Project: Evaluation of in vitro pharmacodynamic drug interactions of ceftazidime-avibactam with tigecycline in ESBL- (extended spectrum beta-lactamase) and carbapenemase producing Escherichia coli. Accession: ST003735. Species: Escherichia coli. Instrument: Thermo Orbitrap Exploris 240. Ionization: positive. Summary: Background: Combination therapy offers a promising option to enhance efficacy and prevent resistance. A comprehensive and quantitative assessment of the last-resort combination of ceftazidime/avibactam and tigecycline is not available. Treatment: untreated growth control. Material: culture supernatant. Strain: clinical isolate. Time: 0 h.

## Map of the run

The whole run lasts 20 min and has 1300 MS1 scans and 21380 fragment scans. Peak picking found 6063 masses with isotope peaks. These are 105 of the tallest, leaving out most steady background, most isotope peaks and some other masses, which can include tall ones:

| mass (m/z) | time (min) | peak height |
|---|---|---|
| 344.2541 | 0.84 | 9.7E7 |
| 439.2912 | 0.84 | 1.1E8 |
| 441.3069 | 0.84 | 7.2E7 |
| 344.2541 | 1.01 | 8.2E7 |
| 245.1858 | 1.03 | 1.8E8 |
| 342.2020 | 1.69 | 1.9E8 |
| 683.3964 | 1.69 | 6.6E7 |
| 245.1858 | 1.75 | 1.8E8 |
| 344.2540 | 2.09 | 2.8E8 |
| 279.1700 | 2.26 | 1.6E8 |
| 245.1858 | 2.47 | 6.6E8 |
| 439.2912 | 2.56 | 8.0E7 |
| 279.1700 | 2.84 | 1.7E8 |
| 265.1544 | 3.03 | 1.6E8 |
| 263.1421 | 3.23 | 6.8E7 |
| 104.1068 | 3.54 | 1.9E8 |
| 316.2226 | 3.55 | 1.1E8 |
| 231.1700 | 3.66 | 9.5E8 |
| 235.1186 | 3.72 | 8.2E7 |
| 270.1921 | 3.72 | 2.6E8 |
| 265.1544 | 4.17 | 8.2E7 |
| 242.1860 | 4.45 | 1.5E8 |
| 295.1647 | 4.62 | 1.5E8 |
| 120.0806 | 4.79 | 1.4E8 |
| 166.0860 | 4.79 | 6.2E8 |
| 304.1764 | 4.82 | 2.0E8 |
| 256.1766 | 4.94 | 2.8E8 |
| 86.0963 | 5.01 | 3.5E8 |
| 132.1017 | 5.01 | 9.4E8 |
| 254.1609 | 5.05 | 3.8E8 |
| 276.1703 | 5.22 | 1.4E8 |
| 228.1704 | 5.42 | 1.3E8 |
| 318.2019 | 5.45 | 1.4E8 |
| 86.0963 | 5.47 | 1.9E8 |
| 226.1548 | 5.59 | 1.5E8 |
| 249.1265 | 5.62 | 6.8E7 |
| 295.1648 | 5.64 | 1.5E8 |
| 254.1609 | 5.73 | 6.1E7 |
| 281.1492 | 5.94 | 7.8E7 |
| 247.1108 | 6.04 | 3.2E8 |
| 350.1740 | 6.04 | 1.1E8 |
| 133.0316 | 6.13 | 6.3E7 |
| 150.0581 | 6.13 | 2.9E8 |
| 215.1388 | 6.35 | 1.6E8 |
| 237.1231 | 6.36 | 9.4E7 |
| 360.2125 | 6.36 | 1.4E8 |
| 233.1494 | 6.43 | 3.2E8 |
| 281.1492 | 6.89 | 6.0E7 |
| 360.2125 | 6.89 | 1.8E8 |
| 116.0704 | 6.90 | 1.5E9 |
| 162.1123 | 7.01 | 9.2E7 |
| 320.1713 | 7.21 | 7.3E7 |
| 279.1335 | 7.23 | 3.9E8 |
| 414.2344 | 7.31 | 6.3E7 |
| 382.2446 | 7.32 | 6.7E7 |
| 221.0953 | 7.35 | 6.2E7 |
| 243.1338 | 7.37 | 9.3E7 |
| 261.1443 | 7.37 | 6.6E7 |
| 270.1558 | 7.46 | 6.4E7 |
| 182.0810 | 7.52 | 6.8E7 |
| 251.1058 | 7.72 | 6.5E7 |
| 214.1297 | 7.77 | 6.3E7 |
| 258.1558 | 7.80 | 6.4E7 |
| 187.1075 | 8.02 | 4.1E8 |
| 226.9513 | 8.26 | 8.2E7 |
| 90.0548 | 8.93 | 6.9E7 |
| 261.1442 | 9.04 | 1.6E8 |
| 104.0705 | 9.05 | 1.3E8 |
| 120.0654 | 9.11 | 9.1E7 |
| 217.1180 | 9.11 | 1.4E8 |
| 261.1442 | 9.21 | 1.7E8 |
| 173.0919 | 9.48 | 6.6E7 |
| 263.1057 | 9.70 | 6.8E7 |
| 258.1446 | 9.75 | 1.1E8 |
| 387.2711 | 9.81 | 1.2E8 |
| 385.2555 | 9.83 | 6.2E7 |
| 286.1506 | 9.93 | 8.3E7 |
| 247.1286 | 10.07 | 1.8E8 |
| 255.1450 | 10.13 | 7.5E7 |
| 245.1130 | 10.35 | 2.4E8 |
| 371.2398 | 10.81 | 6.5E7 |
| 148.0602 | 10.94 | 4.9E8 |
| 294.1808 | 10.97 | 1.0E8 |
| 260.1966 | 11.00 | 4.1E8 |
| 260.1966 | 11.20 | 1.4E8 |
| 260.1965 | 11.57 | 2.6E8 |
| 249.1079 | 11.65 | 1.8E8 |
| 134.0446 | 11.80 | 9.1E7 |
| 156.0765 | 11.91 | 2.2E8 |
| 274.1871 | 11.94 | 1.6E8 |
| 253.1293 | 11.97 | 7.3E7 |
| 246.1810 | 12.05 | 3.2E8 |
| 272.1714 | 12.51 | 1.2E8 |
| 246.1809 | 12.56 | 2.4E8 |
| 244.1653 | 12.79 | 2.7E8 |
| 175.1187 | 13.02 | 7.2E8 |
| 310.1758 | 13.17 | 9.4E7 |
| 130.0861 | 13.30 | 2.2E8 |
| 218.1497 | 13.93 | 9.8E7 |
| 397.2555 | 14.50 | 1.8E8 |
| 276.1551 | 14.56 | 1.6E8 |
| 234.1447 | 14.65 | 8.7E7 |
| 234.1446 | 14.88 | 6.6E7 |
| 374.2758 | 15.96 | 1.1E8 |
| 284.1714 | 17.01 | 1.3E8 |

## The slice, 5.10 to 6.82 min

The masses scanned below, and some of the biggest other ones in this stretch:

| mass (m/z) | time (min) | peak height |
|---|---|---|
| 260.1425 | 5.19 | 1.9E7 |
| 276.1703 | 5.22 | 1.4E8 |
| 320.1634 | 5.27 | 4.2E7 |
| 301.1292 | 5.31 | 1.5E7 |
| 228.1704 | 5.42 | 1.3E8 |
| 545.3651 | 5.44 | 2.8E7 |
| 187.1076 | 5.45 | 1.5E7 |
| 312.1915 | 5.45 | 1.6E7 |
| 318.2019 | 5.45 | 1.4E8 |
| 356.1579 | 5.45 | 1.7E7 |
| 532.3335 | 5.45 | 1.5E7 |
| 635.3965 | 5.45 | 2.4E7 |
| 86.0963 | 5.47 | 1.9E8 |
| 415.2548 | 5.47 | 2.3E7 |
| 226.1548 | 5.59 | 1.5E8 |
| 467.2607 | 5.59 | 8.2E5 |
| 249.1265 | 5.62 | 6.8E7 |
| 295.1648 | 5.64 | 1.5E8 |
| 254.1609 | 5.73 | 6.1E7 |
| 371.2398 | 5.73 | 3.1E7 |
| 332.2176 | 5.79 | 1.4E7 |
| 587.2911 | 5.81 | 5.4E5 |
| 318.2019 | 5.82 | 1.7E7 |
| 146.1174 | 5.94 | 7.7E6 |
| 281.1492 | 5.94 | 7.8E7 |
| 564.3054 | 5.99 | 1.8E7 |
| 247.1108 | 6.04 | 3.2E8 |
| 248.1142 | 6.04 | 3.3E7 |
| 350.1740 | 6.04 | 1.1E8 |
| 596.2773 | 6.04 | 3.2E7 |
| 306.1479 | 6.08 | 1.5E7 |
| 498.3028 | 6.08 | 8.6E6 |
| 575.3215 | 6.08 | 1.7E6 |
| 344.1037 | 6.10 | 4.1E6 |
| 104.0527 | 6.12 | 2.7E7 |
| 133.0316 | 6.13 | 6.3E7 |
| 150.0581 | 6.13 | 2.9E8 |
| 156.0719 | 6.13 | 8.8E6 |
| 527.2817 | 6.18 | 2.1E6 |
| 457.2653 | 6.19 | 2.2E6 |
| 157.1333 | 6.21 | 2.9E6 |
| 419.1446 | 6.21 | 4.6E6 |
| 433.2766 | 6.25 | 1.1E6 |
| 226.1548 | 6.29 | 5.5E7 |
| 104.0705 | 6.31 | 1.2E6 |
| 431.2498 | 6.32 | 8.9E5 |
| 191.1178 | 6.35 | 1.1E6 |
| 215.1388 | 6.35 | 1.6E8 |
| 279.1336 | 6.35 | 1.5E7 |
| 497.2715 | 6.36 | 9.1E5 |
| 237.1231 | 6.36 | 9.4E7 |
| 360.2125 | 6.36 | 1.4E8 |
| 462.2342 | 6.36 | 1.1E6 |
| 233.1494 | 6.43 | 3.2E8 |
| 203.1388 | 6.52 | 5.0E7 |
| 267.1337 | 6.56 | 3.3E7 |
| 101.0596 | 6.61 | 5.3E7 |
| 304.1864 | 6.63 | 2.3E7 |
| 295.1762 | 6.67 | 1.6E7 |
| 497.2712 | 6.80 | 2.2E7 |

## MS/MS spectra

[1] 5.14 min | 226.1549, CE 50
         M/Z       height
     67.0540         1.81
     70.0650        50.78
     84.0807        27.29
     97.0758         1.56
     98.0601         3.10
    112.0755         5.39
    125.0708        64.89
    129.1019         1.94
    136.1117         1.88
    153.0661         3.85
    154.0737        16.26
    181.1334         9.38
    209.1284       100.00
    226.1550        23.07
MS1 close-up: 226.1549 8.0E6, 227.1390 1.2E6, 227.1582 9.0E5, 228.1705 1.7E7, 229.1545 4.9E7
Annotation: C11H20N3O2+; most likely C11H19N3O2 as [M+H]+. No structure assigned.
Peaks: 70.0650 C4H8N+; 84.0807 C5H10N+; 112.0755 C6H10NO+; 125.0708 C6H9N2O+; 154.0737 C7H10N2O2+•; 181.1334 C10H17N2O+; 209.1284 C11H17N2O2+; 226.1550 C11H20N3O2+ precursor

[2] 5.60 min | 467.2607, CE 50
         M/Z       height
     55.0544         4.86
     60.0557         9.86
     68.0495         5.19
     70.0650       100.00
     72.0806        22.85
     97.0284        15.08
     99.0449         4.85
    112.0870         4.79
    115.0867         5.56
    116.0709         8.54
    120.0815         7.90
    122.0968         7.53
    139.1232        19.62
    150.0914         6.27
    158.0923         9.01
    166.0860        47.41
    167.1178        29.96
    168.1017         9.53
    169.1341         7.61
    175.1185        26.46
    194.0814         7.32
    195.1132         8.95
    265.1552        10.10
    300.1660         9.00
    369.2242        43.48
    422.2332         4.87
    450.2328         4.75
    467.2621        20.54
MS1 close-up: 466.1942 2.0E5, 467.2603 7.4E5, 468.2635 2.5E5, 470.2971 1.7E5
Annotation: Ion formula probably C21H35N6O6+.
Peaks: 55.0544 C4H7+; 68.0495 C4H6N+; 70.0650 C4H8N+; 72.0806 C4H10N+; 97.0284 C5H5O2+; 99.0449 C5H7O2+; 112.0870 C5H10N3+; 115.0867 C5H11N2O+; 116.0709 C5H10NO2+; 120.0815 C8H10N+; 122.0968 C8H12N+; 139.1232 C8H15N2+; 150.0914 C9H12NO+; 158.0923 C6H12N3O2+; 166.0860 C9H12NO2+; 167.1178 C9H15N2O+; 168.1017 C9H14NO2+; 169.1341 C9H17N2O+; 175.1185 C6H15N4O2+; 194.0814 C10H12NO3+; 195.1132 C10H15N2O2+; 265.1552 C14H21N2O3+; 300.1660 C12H22N5O4+; 369.2242 C16H29N6O4+; 467.2621 C21H35N6O6+ precursor

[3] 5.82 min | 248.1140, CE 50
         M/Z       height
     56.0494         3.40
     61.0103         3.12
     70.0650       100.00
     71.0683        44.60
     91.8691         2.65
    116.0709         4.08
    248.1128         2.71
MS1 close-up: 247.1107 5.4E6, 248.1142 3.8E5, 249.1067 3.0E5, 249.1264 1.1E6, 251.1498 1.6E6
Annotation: [M+H]+ of C10H18N2O3S; a weak lead is Methionylproline, CSCCC(N)C(=O)N1CCCC1C(=O)O or something close to it. What was isolated is the M+1 isotope of that ion.

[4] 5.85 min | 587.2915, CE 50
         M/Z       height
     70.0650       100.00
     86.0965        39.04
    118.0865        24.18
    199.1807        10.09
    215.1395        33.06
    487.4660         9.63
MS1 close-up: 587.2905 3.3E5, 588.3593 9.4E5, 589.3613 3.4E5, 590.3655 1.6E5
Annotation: Fragments with one fitting formula: 118.0865 C5H12NO2+, 86.0965 C5H12N+, 70.0650 C4H8N+. No confident formula. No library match.

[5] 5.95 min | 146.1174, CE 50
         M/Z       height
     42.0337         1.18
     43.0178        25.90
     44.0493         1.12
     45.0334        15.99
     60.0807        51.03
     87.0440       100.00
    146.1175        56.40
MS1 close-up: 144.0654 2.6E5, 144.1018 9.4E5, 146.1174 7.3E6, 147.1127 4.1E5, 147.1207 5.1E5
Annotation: Composition C7H16NO2+; not identified further.
Peaks: 43.0178 C2H3O+; 45.0334 C2H5O+; 60.0807 C3H10N+; 87.0440 C4H7O2+; 146.1175 C7H16NO2+ precursor

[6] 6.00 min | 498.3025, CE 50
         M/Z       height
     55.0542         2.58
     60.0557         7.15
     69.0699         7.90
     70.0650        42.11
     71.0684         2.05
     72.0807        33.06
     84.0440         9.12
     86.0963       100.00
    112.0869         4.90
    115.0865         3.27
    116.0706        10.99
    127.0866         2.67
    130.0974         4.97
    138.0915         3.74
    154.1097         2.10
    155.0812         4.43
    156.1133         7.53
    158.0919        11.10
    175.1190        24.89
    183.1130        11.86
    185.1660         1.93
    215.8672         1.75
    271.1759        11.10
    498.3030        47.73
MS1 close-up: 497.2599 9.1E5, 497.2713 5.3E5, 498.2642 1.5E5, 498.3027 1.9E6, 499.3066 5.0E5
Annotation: Composition C22H40N7O6+; not identified further.
Peaks: 69.0699 C5H9+; 70.0650 C4H8N+; 72.0807 C4H10N+; 84.0440 C4H6NO+; 86.0963 C5H12N+; 112.0869 C5H10N3+; 116.0706 C5H10NO2+; 130.0974 C5H12N3O+; 155.0812 C7H11N2O2+; 156.1133 C7H14N3O+; 158.0919 C6H12N3O2+; 175.1190 C6H15N4O2+; 183.1130 C9H15N2O2+; 271.1759 C12H23N4O3+; 498.3030 C22H40N7O6+ precursor

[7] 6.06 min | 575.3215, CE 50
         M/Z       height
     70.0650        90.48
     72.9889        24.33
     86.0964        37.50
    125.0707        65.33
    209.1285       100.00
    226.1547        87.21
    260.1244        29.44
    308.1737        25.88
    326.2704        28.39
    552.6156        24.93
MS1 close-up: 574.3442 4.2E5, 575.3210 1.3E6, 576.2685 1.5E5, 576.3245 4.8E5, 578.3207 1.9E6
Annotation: Fragments with one fitting formula: 125.0707 C6H9N2O+, 86.0964 C5H12N+, 70.0650 C4H8N+. No confident formula. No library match.

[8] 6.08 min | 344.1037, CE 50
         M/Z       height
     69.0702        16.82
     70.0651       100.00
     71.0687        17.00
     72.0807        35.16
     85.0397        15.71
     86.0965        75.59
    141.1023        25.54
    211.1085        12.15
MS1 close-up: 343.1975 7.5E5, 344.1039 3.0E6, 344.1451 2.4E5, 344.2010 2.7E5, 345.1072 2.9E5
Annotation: C12H23KN3O4S+; most likely C12H23N3O4S as [M+K]+. No structure assigned. Likely class: Carboxylic acids and derivatives. This ion alone may not settle the call.
Peaks: 69.0702 C5H9+; 70.0651 C4H8N+; 72.0807 C4H10N+; 85.0397 C3H5N2O+; 86.0965 C5H12N+; 141.1023 C7H13N2O+

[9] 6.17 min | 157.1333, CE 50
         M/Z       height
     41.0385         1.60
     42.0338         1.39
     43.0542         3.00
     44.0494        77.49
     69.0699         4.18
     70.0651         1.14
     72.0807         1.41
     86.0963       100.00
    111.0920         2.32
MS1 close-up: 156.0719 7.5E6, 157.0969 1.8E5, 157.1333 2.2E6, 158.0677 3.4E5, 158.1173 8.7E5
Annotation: C8H17N2O+; most likely C8H16N2O as [M+H]+. No structure assigned. Likely class: Carboxylic acids and derivatives.
Possible structures for C8H16N2O [M+H]+ (probability): 2-amino-N-cyclopentylpropanamide, CC(N)C(=O)NC1CCCC1 0.06; 2-amino-1-piperidin-1-ylpropan-1-one, CC(N)C(=O)N1CCCCC1 0.04; not listed 0.90
Peaks: 44.0494 C2H6N+; 69.0699 C5H9+; 86.0963 C5H12N+

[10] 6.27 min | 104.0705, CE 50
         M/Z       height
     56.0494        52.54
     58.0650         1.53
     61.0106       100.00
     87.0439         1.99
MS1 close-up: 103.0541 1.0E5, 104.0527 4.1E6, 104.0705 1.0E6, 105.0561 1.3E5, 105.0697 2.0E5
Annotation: Composition C4H10NO2+; not identified further. A better scan would help confirm this. Much of the strong signal is not assigned to this ion. The spectrum may be mixed.

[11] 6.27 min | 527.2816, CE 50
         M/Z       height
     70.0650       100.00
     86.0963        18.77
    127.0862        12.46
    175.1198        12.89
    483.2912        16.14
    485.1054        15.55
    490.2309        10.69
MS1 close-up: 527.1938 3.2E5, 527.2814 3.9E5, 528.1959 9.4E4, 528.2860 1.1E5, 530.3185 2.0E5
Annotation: Mass differences fit CO2 to 483.2912. Fragments with one fitting formula: 127.0862 C6H11N2O+, 86.0963 C5H12N+, 70.0650 C4H8N+. Tentative formulas, best first: C23H39N6O8+, score 0.14. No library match.

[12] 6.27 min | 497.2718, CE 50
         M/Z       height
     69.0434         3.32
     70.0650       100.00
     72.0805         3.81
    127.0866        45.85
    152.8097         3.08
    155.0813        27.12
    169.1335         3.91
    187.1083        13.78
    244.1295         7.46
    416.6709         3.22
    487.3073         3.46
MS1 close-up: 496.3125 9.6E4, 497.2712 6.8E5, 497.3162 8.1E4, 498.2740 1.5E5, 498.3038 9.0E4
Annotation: [M+H]+ of C22H36N6O7; a weak lead is CC(NC(=O)C1CCCN1C(=O)CNC(=O)C(NC(=O)C1CCCN1C(=O)CN)C(C)C)C(=O)O or something close to it.
Peaks: 70.0650 C4H8N+; 127.0866 C6H11N2O+; 155.0813 C7H11N2O2+; 187.1083 C8H15N2O3+; 244.1295 C10H18N3O4+

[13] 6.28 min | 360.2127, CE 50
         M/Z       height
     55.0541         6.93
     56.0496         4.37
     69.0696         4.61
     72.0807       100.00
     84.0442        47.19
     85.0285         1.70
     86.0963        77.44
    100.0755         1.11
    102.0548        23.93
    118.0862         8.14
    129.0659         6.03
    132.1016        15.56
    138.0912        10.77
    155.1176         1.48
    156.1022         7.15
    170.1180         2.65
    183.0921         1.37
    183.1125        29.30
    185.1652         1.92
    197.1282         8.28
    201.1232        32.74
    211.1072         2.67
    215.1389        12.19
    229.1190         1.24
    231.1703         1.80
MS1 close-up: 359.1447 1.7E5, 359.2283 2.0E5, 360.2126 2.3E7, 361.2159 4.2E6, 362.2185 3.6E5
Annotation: [M+H]+ of C16H29N3O6; a weak lead is Glu-Val-Leu, CC(C)CC(NC(=O)C(NC(=O)C(N)CCC(=O)O)C(C)C)C(=O)O or something close to it.
Peaks: 55.0541 C4H7+; 56.0496 C3H6N+; 69.0696 C5H9+; 72.0807 C4H10N+; 84.0442 C4H6NO+; 86.0963 C5H12N+; 102.0548 C4H8NO2+; 118.0862 C5H12NO2+; 129.0659 C5H9N2O2+; 132.1016 C6H14NO2+; 138.0912 C8H12NO+; 156.1022 C8H14NO2+; 183.1125 C9H15N2O2+; 197.1282 C10H17N2O2+; 201.1232 C9H17N2O3+; 215.1389 C10H19N2O3+

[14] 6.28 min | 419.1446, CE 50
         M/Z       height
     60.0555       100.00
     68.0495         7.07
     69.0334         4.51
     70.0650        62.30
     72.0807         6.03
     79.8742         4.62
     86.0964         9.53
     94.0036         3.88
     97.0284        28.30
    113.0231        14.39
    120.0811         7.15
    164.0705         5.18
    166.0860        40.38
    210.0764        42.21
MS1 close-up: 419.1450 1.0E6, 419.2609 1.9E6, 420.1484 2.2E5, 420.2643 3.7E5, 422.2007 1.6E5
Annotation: Fragments with one fitting formula: 120.0811 C8H10N+, 113.0231 C5H5O3+, 97.0284 C5H5O2+, 86.0964 C5H12N+, 72.0807 C4H10N+, 70.0650 C4H8N+, 68.0495 C4H6N+. No confident formula. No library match. The spectrum may be mixed.

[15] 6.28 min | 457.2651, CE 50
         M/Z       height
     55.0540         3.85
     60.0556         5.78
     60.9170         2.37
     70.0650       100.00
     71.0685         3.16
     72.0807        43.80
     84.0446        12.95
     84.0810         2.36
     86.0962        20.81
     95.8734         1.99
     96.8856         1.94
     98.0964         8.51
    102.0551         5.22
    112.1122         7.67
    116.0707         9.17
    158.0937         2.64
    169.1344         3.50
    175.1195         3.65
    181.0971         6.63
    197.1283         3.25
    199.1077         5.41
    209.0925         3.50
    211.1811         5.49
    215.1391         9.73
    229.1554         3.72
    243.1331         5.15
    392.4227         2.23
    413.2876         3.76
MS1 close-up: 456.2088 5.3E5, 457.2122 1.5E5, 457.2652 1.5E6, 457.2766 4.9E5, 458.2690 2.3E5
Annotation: C21H37N4O7+; most likely C21H36N4O7 as [M+H]+. No structure assigned.
Peaks: 70.0650 C4H8N+; 72.0807 C4H10N+; 84.0446 C4H6NO+; 86.0962 C5H12N+; 98.0964 C6H12N+; 102.0551 C4H8NO2+; 112.1122 C7H14N+; 116.0707 C5H10NO2+; 181.0971 C9H13N2O2+; 199.1077 C9H15N2O3+; 211.1811 C12H23N2O+; 215.1391 C10H19N2O3+; 243.1331 C11H19N2O4+

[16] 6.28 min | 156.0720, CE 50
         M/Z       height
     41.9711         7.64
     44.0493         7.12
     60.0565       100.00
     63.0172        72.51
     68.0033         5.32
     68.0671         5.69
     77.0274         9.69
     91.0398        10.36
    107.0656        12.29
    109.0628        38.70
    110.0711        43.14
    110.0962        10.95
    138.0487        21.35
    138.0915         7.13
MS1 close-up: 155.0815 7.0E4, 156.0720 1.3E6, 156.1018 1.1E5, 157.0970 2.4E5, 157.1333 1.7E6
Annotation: Fragments with one fitting formula: 110.0962 C7H12N+. No confident formula. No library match.

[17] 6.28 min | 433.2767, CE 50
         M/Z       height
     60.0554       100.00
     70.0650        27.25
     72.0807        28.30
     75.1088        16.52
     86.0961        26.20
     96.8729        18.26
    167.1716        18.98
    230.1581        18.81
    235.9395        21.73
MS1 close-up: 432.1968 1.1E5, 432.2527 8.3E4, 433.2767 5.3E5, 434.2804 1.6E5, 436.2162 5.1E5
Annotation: Fragments with one fitting formula: 86.0961 C5H12N+, 72.0807 C4H10N+, 70.0650 C4H8N+. No confident formula. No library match.

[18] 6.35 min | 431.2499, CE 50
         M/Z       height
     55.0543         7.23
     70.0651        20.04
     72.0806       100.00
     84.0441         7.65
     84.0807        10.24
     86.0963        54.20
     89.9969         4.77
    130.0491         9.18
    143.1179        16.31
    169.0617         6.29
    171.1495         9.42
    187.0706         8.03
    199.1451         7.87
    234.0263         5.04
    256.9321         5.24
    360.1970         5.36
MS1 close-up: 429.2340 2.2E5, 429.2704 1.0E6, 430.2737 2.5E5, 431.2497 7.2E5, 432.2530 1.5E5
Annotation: C19H35N4O7+; most likely C19H34N4O7 as [M+H]+. No structure assigned.
Peaks: 55.0543 C4H7+; 70.0651 C4H8N+; 72.0806 C4H10N+; 84.0441 C4H6NO+; 84.0807 C5H10N+; 86.0963 C5H12N+; 130.0491 C5H8NO3+; 143.1179 C7H15N2O+; 171.1495 C9H19N2O+; 187.0706 C7H11N2O4+

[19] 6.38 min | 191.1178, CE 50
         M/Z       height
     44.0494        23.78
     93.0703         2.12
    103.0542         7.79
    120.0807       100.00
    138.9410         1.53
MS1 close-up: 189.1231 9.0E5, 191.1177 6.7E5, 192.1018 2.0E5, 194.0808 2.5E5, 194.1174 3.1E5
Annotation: Composition C11H15N2O+; not identified further.
Peaks: 44.0494 C2H6N+; 103.0542 C8H7+; 120.0807 C8H10N+

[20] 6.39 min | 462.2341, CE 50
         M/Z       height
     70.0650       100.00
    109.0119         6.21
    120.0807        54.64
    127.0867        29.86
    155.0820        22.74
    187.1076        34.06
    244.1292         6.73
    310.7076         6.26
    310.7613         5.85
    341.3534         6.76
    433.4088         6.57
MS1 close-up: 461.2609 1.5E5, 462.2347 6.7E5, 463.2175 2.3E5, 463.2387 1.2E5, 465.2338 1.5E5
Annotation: C22H32N5O6+; most likely C22H31N5O6 as [M+H]+. No structure assigned. Likely class: Polypeptides.
Possible structures for C22H31N5O6 [M+H]+ (probability): CC(NC(=O)C1CCCN1C(=O)CNC(=O)C(C)NC(=O)C(N)Cc1ccccc1)C(=O)O (in silico) 0.14; CC(N)C(=O)NC(Cc1ccccc1)C(=O)NCC(=O)N1CCCC1C(=O)NC(C)C(=O)O (in silico) 0.07; not listed 0.79
Peaks: 70.0650 C4H8N+; 120.0807 C8H10N+; 127.0867 C6H11N2O+; 155.0820 C7H11N2O2+; 187.1076 C8H15N2O3+; 244.1292 C10H18N3O4+

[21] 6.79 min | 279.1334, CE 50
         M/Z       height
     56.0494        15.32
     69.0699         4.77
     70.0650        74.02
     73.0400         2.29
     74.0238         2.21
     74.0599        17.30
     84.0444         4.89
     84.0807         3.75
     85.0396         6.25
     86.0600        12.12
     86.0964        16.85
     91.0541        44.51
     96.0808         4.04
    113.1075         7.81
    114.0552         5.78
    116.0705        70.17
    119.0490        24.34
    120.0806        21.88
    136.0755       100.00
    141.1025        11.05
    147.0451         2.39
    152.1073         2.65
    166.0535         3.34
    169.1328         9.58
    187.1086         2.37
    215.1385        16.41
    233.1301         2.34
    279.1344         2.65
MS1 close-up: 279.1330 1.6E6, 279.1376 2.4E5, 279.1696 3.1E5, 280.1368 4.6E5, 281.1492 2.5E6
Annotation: C14H18N2O4, [M+H]+: tyrosyl-proline or an isomer (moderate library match). NC(Cc1ccc(O)cc1)C(=O)N1CCCC1C(=O)O.
Peaks: 70.0650 C4H8N+; 84.0444 C4H6NO+; 84.0807 C5H10N+; 86.0964 C5H12N+; 91.0541 C7H7+; 114.0552 C5H8NO2+; 116.0705 C5H10NO2+; 119.0490 C8H7O+; 120.0806 C8H10N+; 136.0755 C8H10NO+; 279.1344 C14H19N2O4+ precursor

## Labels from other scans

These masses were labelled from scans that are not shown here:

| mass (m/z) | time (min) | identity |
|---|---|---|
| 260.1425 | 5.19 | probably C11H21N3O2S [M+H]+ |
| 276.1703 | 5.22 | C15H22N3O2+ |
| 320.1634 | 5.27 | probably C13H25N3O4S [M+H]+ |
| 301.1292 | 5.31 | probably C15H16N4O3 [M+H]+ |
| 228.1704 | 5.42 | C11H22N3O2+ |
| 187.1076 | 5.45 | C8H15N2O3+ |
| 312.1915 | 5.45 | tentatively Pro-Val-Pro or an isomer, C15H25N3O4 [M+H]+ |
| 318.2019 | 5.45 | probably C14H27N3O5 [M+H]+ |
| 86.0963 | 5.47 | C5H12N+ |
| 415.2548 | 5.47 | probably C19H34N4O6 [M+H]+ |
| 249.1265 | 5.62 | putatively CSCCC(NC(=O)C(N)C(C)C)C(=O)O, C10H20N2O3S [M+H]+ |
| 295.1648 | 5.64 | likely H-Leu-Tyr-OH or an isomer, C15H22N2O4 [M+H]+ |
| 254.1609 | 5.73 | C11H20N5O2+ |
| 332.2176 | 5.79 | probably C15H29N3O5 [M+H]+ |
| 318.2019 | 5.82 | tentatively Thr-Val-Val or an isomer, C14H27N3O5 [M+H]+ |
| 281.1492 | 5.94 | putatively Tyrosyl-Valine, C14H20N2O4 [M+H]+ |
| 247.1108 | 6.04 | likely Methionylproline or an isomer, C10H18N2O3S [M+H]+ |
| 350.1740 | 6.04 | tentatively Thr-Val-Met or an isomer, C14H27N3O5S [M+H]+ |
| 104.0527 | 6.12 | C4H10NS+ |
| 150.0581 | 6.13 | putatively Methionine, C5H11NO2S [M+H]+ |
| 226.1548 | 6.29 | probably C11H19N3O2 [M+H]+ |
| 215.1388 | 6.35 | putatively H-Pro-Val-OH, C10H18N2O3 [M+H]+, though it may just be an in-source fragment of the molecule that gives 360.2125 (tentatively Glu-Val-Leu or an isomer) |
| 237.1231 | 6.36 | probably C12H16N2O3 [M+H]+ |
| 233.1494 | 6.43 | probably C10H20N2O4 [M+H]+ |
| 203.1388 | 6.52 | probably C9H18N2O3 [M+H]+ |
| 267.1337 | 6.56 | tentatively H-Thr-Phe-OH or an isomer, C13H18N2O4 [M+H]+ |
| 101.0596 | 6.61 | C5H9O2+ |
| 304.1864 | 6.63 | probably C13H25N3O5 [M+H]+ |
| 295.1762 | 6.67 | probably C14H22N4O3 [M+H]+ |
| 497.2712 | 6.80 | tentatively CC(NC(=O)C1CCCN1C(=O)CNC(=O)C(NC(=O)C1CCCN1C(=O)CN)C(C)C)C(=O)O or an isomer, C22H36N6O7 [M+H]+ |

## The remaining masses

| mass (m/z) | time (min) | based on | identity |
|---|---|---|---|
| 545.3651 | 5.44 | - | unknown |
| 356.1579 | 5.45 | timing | probably [M+K]+ of the molecule that gives 318.2019 (C14H27N3O5) |
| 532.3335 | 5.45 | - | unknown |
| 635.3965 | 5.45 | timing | probably [2M+H]+ of the molecule that gives 318.2019 (C14H27N3O5) |
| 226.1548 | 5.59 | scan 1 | probably C11H19N3O2 [M+H]+ |
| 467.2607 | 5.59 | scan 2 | tentatively C21H35N6O6+ |
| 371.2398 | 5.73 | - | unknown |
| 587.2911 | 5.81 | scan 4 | unknown |
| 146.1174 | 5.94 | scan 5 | C7H16NO2+ |
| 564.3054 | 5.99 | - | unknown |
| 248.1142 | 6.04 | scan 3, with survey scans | probably an isotope peak of 247.1108 |
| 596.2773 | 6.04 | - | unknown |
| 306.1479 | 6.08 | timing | probably [M+H]+ of the molecule that gives 344.1037 (C12H23N3O4S) |
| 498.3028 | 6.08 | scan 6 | C22H40N7O6+ |
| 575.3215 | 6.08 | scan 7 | unknown |
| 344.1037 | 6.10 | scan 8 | probably C12H23N3O4S [M+K]+ |
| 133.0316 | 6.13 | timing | probably [M+H-NH3]+ of the molecule that gives 150.0581 (putatively Methionine) |
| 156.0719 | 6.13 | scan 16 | unknown |
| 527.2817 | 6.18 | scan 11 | unknown |
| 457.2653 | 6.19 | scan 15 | probably C21H36N4O7 [M+H]+ |
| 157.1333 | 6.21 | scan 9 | probably C8H16N2O [M+H]+ |
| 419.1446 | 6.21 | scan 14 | unknown |
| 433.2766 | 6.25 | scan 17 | unknown |
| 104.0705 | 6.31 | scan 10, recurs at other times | probably C4H10NO2+ (the spectrum may be mixed) (perhaps background, or a peak's tail) |
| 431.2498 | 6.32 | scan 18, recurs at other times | probably C19H34N4O7 [M+H]+ (perhaps background, or a peak's tail) |
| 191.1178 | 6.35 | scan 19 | C11H15N2O+ |
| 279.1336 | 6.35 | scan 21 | tentatively tyrosyl-proline or an isomer, C14H18N2O4 [M+H]+ |
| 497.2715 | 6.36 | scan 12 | tentatively CC(NC(=O)C1CCCN1C(=O)CNC(=O)C(NC(=O)C1CCCN1C(=O)CN)C(C)C)C(=O)O or an isomer, C22H36N6O7 [M+H]+ |
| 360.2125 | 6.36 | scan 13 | tentatively Glu-Val-Leu or an isomer, C16H29N3O6 [M+H]+ |
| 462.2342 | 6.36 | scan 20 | probably C22H31N5O6 [M+H]+ |

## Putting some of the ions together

- At 5.45 min, 3 masses probably come from one molecule, C14H27N3O5: 318.2019 [M+H]+, 356.1579 [M+K]+ and 635.3965 [2M+H]+.
- At 6.10 min, 2 masses probably come from one molecule, C12H23N3O4S: 344.1037 [M+K]+ and 306.1479 [M+H]+.
- At 6.13 min, 2 masses probably come from one molecule, putatively Methionine (C5H11NO2S): 150.0581 [M+H]+ and 133.0316 [M+H-NH3]+.